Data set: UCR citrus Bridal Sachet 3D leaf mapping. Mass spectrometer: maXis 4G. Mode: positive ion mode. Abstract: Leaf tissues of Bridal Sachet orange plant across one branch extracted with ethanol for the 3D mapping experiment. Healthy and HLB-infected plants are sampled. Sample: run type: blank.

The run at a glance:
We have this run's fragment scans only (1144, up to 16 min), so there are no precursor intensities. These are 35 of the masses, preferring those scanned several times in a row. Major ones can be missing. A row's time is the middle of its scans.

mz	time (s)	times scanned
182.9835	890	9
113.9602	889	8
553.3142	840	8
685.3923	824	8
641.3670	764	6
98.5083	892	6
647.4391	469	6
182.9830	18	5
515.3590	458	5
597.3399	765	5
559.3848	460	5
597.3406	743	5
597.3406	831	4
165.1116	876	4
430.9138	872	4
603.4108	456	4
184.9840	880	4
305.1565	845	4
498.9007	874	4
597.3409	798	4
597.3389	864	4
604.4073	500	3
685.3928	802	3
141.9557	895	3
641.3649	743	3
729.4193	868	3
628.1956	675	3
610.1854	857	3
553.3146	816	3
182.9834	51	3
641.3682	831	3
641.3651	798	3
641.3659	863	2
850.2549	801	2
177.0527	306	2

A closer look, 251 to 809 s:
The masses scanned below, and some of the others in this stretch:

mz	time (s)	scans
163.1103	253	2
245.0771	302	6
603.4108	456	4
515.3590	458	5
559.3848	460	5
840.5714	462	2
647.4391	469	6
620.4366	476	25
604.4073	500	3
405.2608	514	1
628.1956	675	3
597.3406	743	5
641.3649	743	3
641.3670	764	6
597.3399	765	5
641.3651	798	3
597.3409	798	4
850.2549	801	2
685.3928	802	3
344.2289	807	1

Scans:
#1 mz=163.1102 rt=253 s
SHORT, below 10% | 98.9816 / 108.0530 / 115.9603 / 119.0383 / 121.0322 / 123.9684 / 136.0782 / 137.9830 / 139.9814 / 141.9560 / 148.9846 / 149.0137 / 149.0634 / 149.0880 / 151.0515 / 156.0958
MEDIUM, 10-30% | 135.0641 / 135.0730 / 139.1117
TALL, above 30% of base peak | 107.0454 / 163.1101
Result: Composition C11H15O+; not identified further. A better scan would help confirm this.

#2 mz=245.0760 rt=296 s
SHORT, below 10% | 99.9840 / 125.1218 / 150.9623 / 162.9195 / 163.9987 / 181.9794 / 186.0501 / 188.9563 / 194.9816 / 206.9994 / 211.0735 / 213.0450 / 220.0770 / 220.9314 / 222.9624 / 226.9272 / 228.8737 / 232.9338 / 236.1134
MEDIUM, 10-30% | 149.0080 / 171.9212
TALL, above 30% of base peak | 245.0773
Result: Best ion formula, uncertain: C12H14NaO4+. Another ion of the same compound would help confirm this.

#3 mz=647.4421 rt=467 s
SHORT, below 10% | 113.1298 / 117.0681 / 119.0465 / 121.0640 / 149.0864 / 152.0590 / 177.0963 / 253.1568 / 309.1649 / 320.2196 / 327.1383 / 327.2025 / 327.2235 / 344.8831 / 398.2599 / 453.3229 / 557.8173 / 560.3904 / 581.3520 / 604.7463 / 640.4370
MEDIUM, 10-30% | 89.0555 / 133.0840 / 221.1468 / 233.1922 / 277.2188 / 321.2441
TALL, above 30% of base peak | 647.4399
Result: Best ion formula, uncertain: C34H63O11+. A better scan would help confirm this.

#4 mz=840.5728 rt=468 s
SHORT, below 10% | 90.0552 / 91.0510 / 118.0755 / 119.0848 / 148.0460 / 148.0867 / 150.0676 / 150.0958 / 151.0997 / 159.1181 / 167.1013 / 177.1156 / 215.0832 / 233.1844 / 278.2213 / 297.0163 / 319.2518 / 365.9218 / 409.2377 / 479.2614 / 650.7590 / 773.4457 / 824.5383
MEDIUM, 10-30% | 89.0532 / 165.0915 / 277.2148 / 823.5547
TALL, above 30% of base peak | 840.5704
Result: Composition C42H82NO15+; not identified further. A better scan would help confirm this. Confidence 0.92.
Annotated peaks: 840.5704 C42H82NO15+ (precursor); 824.5383 C41H78NO15+; 215.0832 C17H11+; 119.0848 C9H11+

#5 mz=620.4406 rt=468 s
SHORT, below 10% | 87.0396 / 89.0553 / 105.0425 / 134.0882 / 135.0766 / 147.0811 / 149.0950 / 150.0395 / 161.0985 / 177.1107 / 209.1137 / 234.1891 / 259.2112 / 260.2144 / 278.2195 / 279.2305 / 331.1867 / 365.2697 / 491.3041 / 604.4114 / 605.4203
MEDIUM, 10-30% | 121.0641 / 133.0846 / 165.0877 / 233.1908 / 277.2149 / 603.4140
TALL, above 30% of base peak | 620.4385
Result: Tentatively Igepal CA, CC(C)(C)CC(C)(C)c1ccc(OCCOCCOCCOCCOCCOCCOCCOCCOCCO)cc1 (C32H58O10, [M+NH4]+). Confidence 0.55. Class: Benzene and substituted derivatives.
Chance of each structure for C32H58O10 [M+NH4]+: Igepal CA, CC(C)(C)CC(C)(C)c1ccc(OCCOCCOCCOCCOCCOCCOCCOCCOCCO)cc1 (55%); CCCCCCCCc1ccc(OCCOCCOCCOCCOCCOCCOCCOCCOCCO)cc1 (13%); something else (32%)
Annotated peaks: 620.4385 C32H62NO10+ (precursor); 331.1867 C20H27O4+; 279.2305 C18H31O2+; 150.0395 C4H8NO5+; 149.0950 C10H13O+

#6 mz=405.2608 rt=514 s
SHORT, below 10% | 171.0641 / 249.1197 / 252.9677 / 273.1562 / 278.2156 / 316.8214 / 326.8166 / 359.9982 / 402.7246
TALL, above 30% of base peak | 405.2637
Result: Composition C22H38NaO5+; not identified further. Another ion of the same compound would help confirm this.

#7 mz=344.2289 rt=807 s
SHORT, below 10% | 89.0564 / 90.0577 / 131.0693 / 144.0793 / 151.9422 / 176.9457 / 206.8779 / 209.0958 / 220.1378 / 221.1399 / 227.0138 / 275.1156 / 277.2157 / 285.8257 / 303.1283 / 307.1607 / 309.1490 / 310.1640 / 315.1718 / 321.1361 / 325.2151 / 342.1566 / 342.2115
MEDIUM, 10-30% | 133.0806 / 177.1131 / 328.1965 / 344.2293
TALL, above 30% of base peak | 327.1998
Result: heptaethylene glycol, OCCOCCOCCOCCOCCOCCOCCO; C14H30O8, [M+NH4]+. No standard was run. Confidence 0.91. Class: Organooxygen compounds. A better scan would help confirm this.
Chance of each structure for C14H30O8 [M+NH4]+: heptaethylene glycol, OCCOCCOCCOCCOCCOCCOCCO (91%); something else (9%)
Annotated peaks: 344.2293 C14H34NO8+ (precursor); 328.1965 C13H30NO8+; 327.1998 C14H31O8+

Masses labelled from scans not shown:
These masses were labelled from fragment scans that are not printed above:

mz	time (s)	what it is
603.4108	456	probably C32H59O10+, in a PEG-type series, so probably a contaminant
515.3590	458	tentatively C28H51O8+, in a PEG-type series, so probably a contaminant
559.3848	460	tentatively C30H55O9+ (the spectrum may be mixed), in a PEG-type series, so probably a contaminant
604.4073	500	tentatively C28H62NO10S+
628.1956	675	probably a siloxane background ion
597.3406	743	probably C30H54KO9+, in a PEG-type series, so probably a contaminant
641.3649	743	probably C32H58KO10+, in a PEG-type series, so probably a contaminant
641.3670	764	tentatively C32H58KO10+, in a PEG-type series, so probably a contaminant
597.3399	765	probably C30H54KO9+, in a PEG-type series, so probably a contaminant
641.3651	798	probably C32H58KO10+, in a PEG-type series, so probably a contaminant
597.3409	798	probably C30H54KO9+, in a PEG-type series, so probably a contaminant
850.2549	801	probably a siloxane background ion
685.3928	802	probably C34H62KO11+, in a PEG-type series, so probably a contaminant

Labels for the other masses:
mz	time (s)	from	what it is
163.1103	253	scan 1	probably C11H15O+
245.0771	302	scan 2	tentatively C12H14NaO4+
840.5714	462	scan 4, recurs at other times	probably C42H82NO15+ (perhaps background, or a peak's tail)
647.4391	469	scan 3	tentatively C34H63O11+, in a PEG-type series, so probably a contaminant
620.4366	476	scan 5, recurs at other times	tentatively Igepal CA, C32H58O10 [M+NH4]+, usually a lab contaminant (perhaps background, or a peak's tail)
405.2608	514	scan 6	probably C22H38NaO5+
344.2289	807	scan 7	likely heptaethylene glycol, C14H30O8 [M+NH4]+, usually a lab contaminant